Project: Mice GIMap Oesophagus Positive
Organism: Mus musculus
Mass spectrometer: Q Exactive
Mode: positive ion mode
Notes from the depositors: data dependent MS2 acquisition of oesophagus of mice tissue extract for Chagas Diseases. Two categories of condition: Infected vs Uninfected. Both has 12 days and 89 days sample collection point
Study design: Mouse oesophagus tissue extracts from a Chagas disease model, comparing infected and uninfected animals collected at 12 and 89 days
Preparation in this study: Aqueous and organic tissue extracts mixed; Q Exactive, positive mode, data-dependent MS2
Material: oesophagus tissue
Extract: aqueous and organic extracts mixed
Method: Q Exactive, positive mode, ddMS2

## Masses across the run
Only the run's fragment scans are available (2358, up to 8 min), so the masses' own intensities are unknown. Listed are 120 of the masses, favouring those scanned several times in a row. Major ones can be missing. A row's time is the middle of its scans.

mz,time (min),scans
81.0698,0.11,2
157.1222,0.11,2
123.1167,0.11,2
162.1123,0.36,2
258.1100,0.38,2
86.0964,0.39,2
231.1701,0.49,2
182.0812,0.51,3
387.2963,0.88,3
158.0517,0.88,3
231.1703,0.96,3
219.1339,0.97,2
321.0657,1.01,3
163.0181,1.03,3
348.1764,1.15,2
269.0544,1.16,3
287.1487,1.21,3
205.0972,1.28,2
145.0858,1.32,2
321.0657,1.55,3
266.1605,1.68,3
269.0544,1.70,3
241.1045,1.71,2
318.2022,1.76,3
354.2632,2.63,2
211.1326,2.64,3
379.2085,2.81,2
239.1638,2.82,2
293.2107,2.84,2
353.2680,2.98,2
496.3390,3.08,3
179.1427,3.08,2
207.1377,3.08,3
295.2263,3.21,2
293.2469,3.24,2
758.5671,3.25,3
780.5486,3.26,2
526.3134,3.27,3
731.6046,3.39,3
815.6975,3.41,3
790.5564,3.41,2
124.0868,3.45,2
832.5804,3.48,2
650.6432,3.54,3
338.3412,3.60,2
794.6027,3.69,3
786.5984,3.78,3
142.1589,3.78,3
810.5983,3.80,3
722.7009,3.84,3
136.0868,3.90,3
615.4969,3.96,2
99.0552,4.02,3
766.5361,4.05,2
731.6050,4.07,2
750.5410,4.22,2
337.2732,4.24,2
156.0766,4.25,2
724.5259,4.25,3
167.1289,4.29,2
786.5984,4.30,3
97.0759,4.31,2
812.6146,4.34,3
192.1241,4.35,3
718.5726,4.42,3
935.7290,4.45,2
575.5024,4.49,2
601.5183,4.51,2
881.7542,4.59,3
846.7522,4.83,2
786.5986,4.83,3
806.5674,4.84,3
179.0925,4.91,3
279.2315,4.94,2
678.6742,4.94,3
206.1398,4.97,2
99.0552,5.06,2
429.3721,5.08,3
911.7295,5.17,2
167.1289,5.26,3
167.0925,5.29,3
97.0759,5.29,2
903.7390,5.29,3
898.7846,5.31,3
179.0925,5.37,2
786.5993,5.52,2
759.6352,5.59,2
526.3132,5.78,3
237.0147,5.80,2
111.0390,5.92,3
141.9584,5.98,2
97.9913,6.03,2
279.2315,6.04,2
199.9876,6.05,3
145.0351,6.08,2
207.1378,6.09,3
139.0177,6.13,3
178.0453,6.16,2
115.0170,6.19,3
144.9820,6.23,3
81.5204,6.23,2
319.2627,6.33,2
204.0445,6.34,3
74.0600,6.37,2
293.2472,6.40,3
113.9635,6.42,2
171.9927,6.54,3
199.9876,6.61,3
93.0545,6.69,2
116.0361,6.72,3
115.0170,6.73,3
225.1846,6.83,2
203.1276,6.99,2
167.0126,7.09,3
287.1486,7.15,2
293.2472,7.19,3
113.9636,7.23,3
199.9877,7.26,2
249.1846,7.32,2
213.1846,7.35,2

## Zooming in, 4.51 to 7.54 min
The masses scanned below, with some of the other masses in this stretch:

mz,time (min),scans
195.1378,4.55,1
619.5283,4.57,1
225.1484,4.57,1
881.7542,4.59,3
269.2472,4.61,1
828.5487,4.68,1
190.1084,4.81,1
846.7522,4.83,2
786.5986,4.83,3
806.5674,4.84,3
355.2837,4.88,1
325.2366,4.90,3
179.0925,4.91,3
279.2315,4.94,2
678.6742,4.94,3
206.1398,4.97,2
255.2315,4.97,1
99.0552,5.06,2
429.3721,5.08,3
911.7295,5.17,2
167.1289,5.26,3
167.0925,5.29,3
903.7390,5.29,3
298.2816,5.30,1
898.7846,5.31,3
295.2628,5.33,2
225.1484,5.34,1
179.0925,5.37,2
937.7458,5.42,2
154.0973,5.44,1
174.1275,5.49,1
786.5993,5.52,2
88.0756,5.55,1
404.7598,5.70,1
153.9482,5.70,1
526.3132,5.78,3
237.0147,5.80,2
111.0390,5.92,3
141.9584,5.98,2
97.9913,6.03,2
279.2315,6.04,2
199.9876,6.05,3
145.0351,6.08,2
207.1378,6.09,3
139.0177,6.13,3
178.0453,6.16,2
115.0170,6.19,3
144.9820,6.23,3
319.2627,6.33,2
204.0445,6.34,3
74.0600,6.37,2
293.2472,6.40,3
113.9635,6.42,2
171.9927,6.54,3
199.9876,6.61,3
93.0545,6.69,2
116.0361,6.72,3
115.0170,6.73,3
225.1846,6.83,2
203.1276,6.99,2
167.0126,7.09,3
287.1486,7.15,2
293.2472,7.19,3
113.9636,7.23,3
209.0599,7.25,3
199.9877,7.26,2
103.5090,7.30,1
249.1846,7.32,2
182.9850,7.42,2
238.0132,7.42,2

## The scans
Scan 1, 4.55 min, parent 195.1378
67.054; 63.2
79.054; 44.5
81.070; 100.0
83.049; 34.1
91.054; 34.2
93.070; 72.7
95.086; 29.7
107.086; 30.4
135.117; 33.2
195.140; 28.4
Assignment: Neutral losses: C2H4O2 to 135.117. By mass alone: 135.117 C10H15+, 107.086 C8H11+, 95.086 C7H11+, 93.070 C7H9+, 91.054 C7H7+, 83.049 C5H7O+, 81.070 C6H9+, 79.054 C6H7+, 67.054 C5H7+. Commonly read as 91.054 (benzyl or tropylium), though other structures fit. No confident formula. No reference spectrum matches.

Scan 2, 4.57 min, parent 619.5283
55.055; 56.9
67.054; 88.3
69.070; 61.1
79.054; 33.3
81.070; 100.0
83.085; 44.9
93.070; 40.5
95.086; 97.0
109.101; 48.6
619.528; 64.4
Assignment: Ion C39H71O5+, likely [M+H]+ of C39H70O5; structure open.
Peak formulas, by exact mass:
  55.055 C4H7+
  67.054 C5H7+
  69.070 C5H9+
  79.054 C6H7+
  81.070 C6H9+
  83.085 C6H11+
  93.070 C7H9+
  95.086 C7H11+
  109.101 C8H13+
  619.528 C39H71O5+ (precursor)

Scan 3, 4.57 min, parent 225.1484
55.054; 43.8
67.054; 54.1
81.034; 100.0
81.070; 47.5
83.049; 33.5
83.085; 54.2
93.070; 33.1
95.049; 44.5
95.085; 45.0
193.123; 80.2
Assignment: Ion C13H21O3+, likely [M+H]+ of C13H20O3; structure open. Class: Fatty Acyls.
Peak formulas, by exact mass:
  55.054 C4H7+
  67.054 C5H7+
  81.034 C5H5O+
  81.070 C6H9+
  83.049 C5H7O+
  83.085 C6H11+
  93.070 C7H9+
  95.049 C6H7O+
  95.085 C7H11+
  193.123 C12H17O2+
Chance of each structure for C13H20O3 [M+H]+:
  methyl 8-(furan-2-yl)octanoate, COC(=O)CCCCCCCc1ccco1 0.19
  Methyl jasmonate, CCC=CCC1C(=O)CCC1CC(=O)OC 0.03
  something else 0.78

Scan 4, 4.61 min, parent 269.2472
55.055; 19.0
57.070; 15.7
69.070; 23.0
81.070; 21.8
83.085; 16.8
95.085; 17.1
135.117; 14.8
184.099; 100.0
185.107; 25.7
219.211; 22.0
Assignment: Composition C17H33O2+; not identified further. Class: Fatty Acyls.
Peak formulas, by exact mass:
  55.055 C4H7+
  57.070 C4H9+
  69.070 C5H9+
  81.070 C6H9+
  83.085 C6H11+
  95.085 C7H11+
  135.117 C10H15+
  219.211 C16H27+

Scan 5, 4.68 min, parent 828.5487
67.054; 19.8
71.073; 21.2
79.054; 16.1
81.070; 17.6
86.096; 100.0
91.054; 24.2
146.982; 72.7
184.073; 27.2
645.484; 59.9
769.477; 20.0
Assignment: Ion C46H80NNaO8P+, likely [M+Na]+ of C46H80NO8P; structure open. Class: Glycerophospholipids.
Peak formulas, by exact mass:
  67.054 C5H7+
  79.054 C6H7+
  81.070 C6H9+
  86.096 C5H12N+
  91.054 C7H7+
  146.982 C2H5NaO4P+
  769.477 C43H71NaO8P+

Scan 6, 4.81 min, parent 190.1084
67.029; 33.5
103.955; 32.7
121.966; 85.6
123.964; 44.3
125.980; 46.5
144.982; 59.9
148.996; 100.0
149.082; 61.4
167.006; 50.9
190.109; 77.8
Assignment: Composition C9H12N5+; not identified further. A better scan would help confirm this. Some main peaks are unassigned, so the spectrum may be mixed.

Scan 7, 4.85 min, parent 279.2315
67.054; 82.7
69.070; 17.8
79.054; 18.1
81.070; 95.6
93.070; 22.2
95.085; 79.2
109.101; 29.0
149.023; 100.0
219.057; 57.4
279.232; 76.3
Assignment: Composition C18H31O2+; not identified further. Class: Fatty Acyls.
Peak formulas, by exact mass:
  67.054 C5H7+
  69.070 C5H9+
  79.054 C6H7+
  81.070 C6H9+
  93.070 C7H9+
  95.085 C7H11+
  109.101 C8H13+
  279.232 C18H31O2+ (precursor)

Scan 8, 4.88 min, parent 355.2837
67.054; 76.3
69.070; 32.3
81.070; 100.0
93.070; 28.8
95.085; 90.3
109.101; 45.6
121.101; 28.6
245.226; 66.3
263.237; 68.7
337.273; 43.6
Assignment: Ion C21H39O4+, likely [M+H]+ of C21H38O4; structure open.
Peak formulas, by exact mass:
  67.054 C5H7+
  69.070 C5H9+
  81.070 C6H9+
  93.070 C7H9+
  95.085 C7H11+
  109.101 C8H13+
  245.226 C18H29+
  263.237 C18H31O+
  337.273 C21H37O3+

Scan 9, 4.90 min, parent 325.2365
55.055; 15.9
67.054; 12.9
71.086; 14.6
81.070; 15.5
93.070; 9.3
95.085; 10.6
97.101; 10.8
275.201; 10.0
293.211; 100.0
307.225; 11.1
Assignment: Tentatively the lipid FA 18:3;O2 methyl ester (C19H32O4, [M+H]+).
Peak formulas, by exact mass:
  55.055 C4H7+
  67.054 C5H7+
  71.086 C5H11+
  81.070 C6H9+
  93.070 C7H9+
  95.085 C7H11+
  97.101 C7H13+
  275.201 C18H27O2+
  293.211 C18H29O3+

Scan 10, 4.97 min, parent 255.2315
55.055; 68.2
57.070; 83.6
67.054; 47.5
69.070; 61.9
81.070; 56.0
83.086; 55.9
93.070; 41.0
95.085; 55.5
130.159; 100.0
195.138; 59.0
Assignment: Composition C16H31O2+; not identified further. Class: Fatty Acyls.
Peak formulas, by exact mass:
  55.055 C4H7+
  57.070 C4H9+
  67.054 C5H7+
  69.070 C5H9+
  81.070 C6H9+
  83.086 C6H11+
  93.070 C7H9+
  95.085 C7H11+

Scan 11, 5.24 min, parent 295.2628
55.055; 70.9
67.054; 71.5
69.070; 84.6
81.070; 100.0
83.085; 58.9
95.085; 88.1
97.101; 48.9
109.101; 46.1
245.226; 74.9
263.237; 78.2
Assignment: Tentatively the lipid FA 18:1;O methyl ester (C19H36O3, [M+H-H2O]+).
Peak formulas, by exact mass:
  55.055 C4H7+
  67.054 C5H7+
  69.070 C5H9+
  81.070 C6H9+
  83.085 C6H11+
  95.085 C7H11+
  97.101 C7H13+
  109.101 C8H13+
  245.226 C18H29+
  263.237 C18H31O+

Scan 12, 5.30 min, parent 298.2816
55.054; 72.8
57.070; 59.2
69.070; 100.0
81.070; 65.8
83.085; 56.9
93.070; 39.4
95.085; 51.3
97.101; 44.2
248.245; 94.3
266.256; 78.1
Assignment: Tentatively the lipid FA 18:1 methyl ester (C19H36O2, [M+H]+). What was isolated is the M+1 isotope of that ion.

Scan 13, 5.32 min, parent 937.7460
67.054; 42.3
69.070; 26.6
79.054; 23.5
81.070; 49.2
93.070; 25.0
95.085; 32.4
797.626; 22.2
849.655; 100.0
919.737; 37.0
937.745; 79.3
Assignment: Ion formula probably C57H102NaO8+.
Peak formulas, by exact mass:
  67.054 C5H7+
  69.070 C5H9+
  79.054 C6H7+
  81.070 C6H9+
  93.070 C7H9+
  95.085 C7H11+
  849.655 C52H90NaO7+
  919.737 C57H100NaO7+
  937.745 C57H102NaO8+ (precursor)

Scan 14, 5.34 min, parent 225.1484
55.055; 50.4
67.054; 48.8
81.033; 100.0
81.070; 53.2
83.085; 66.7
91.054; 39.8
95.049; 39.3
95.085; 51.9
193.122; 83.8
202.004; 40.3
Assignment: Ion C13H21O3+, likely [M+H]+ of C13H20O3; structure open. Class: Fatty Acyls.
Peak formulas, by exact mass:
  55.055 C4H7+
  67.054 C5H7+
  81.033 C5H5O+
  81.070 C6H9+
  83.085 C6H11+
  91.054 C7H7+
  95.049 C6H7O+
  95.085 C7H11+
  193.122 C12H17O2+
Chance of each structure for C13H20O3 [M+H]+:
  methyl 8-(furan-2-yl)octanoate, COC(=O)CCCCCCCc1ccco1 0.19
  Methyl jasmonate, CCC=CCC1C(=O)CCC1CC(=O)OC 0.03
  something else 0.78

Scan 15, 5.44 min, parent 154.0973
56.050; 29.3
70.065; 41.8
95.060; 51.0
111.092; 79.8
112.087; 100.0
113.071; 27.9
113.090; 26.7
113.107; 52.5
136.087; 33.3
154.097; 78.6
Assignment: Ion C7H12N3O+, likely [M+H]+ of C7H11N3O; structure open.
Peak formulas, by exact mass:
  56.050 C3H6N+
  70.065 C4H8N+
  95.060 C5H7N2+
  111.092 C6H11N2+
  112.087 C5H10N3+
  113.071 C5H9N2O+
  136.087 C7H10N3+
  154.097 C7H12N3O+ (precursor)
Chance of each structure for C7H11N3O [M+H]+:
  N-Acetylhistamine, CC(=O)NCCc1c[nH]cn1 0.37
  something else 0.63

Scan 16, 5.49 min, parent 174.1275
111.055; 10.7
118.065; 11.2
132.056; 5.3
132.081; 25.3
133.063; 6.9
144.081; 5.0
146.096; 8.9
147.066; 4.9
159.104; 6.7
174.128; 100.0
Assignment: [M+H]+ of C12H15N, probably 2,2,4-Trimethyl-1,2-dihydroquinoline, CC1=CC(C)(C)Nc2ccccc21. Class: Quinolines and derivatives.
Peak formulas, by exact mass:
  118.065 C8H8N+
  132.081 C9H10N+
  144.081 C10H10N+
  146.096 C10H12N+
  159.104 C11H13N+•
  174.128 C12H16N+ (precursor)
Chance of each structure for C12H15N [M+H]+:
  2,2,4-Trimethyl-1,2-dihydroquinoline, CC1=CC(C)(C)Nc2ccccc21 0.81
  something else 0.19

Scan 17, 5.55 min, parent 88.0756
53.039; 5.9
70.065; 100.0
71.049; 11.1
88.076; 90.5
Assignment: Ion C4H10NO+, likely [M+H]+ of C4H9NO; structure open. A better scan would help confirm this.
Peak formulas, by exact mass:
  53.039 C4H5+
  70.065 C4H8N+
  71.049 C4H7O+
  88.076 C4H10NO+ (precursor)
Chance of each structure for C4H9NO [M+H]+:
  2-(1-Aziridinyl)ethanol, OCCN1CC1 0.08
  pyrrolidin-3-ol, OC1CCNC1 0.04
  something else 0.88

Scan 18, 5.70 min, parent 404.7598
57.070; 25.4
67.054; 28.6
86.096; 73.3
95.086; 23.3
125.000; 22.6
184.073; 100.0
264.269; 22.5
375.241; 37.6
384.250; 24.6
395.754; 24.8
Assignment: By mass alone: 95.086 C7H11+, 86.096 C5H12N+, 67.054 C5H7+, 57.070 C4H9+. No confident formula. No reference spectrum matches.

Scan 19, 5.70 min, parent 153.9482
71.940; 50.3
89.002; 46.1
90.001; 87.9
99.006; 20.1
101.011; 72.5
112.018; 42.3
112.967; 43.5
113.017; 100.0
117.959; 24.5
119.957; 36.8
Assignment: No confident formula. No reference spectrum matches.

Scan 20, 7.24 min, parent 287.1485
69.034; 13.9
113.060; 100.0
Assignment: Tentatively C=C(C)C(=O)OCCOCCOCCOC(=O)C(=C)C (C14H22O6, [M+H]+).
Peak formulas, by exact mass:
  69.034 C4H5O+
  113.060 C6H9O2+
Chance of each structure for C14H22O6 [M+H]+:
  C=C(C)C(=O)OCCOCCOCCOC(=O)C(=C)C 0.68
  something else 0.32

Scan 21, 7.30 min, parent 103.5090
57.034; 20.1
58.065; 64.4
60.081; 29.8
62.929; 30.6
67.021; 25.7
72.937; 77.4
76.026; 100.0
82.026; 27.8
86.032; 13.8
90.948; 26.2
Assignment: No confident formula. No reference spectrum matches.

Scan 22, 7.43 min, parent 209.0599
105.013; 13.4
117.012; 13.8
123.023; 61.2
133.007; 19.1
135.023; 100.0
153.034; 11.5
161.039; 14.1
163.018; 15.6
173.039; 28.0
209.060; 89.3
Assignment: Neutral losses: 2 H2O to 173.039, C2H6O to 163.018. Candidate ion formulas, none certain: C14H9O2+, score 0.89. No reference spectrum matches.

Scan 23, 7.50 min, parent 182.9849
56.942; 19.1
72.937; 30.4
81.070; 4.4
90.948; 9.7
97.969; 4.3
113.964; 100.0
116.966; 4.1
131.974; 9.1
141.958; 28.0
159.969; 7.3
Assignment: Reads as inorganic or metal-containing ion.

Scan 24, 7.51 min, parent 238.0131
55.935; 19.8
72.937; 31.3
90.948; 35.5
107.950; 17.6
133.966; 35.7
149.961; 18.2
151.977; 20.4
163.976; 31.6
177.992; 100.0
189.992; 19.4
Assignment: Reads as inorganic or metal-containing ion.

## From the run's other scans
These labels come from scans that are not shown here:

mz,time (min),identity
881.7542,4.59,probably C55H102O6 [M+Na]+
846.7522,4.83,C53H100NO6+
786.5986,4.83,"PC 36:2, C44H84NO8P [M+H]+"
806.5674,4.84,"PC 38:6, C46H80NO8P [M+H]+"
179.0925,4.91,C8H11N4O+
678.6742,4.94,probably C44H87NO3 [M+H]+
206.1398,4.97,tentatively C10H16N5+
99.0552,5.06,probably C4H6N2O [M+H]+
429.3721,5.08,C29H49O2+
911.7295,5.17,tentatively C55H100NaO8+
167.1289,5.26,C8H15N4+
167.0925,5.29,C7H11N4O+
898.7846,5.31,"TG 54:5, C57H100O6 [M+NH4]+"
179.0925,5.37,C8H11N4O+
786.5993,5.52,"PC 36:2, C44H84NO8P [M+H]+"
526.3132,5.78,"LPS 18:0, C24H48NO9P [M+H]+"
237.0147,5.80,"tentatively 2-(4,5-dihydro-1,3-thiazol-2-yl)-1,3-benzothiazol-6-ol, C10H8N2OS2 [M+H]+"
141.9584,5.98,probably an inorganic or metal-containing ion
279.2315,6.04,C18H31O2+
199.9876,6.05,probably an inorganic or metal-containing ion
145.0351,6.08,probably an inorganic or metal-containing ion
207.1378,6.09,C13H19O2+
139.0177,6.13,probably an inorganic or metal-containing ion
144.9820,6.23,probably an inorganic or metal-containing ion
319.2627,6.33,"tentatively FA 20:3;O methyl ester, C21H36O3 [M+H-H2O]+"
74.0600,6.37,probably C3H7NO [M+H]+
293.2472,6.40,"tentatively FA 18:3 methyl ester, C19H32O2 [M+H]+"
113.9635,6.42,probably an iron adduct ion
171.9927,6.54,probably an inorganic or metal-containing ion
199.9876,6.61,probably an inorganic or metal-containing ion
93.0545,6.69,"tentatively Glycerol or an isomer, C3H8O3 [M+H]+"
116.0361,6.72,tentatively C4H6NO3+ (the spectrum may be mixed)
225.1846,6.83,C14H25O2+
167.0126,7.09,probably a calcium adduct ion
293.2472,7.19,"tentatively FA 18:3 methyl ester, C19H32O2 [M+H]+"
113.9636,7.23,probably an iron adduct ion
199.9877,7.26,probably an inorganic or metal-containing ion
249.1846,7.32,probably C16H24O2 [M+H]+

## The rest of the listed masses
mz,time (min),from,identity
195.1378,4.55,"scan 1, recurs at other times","no label (perhaps background, or a peak's tail)"
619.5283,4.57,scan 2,probably C39H70O5 [M+H]+
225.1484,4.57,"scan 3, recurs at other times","probably C13H20O3 [M+H]+ (perhaps background, or a peak's tail)"
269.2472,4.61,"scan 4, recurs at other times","C17H33O2+ (perhaps background, or a peak's tail)"
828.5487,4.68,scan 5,probably C46H80NO8P [M+Na]+
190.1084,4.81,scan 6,probably C9H12N5+ (the spectrum may be mixed)
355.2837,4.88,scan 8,probably C21H38O4 [M+H]+
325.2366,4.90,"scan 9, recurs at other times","tentatively FA 18:3;O2 methyl ester, C19H32O4 [M+H]+ (perhaps background, or a peak's tail)"
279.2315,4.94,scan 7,C18H31O2+
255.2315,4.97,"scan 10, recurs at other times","C16H31O2+ (perhaps background, or a peak's tail)"
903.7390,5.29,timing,probably [M+Na]+ of the molecule that gives 898.7846 (TG 54:5)
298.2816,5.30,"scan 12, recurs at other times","perhaps an isotope peak of C19H37O2+ (perhaps background, or a peak's tail)"
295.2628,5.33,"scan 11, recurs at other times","tentatively FA 18:1;O methyl ester, C19H36O3 [M+H-H2O]+ (perhaps background, or a peak's tail)"
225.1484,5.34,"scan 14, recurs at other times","probably C13H20O3 [M+H]+ (perhaps background, or a peak's tail)"
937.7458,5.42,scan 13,tentatively C57H102NaO8+
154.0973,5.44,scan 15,probably C7H11N3O [M+H]+
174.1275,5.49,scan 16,"likely 2,2,4-Trimethyl-1,2-dihydroquinoline, C12H15N [M+H]+, usually a lab contaminant"
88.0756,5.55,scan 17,probably C4H9NO [M+H]+
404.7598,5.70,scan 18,no label
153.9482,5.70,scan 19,no label
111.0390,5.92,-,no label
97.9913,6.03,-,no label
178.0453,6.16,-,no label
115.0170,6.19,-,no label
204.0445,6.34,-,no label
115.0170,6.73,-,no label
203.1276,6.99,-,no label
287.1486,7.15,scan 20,"tentatively C=C(C)C(=O)OCCOCCOCCOC(=O)C(=C)C, C14H22O6 [M+H]+, usually a lab contaminant"
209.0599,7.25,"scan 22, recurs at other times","no label (perhaps background, or a peak's tail)"
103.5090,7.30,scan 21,no label
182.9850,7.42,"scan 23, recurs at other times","probably an inorganic or metal-containing ion (perhaps background, or a peak's tail)"
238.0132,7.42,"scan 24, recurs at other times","probably an inorganic or metal-containing ion (perhaps background, or a peak's tail)"

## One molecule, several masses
- At 5.31 min, 2 masses probably come from one molecule, TG 54:5 (C57H100O6): 898.7846 [M+NH4]+ and 903.7390 [M+Na]+.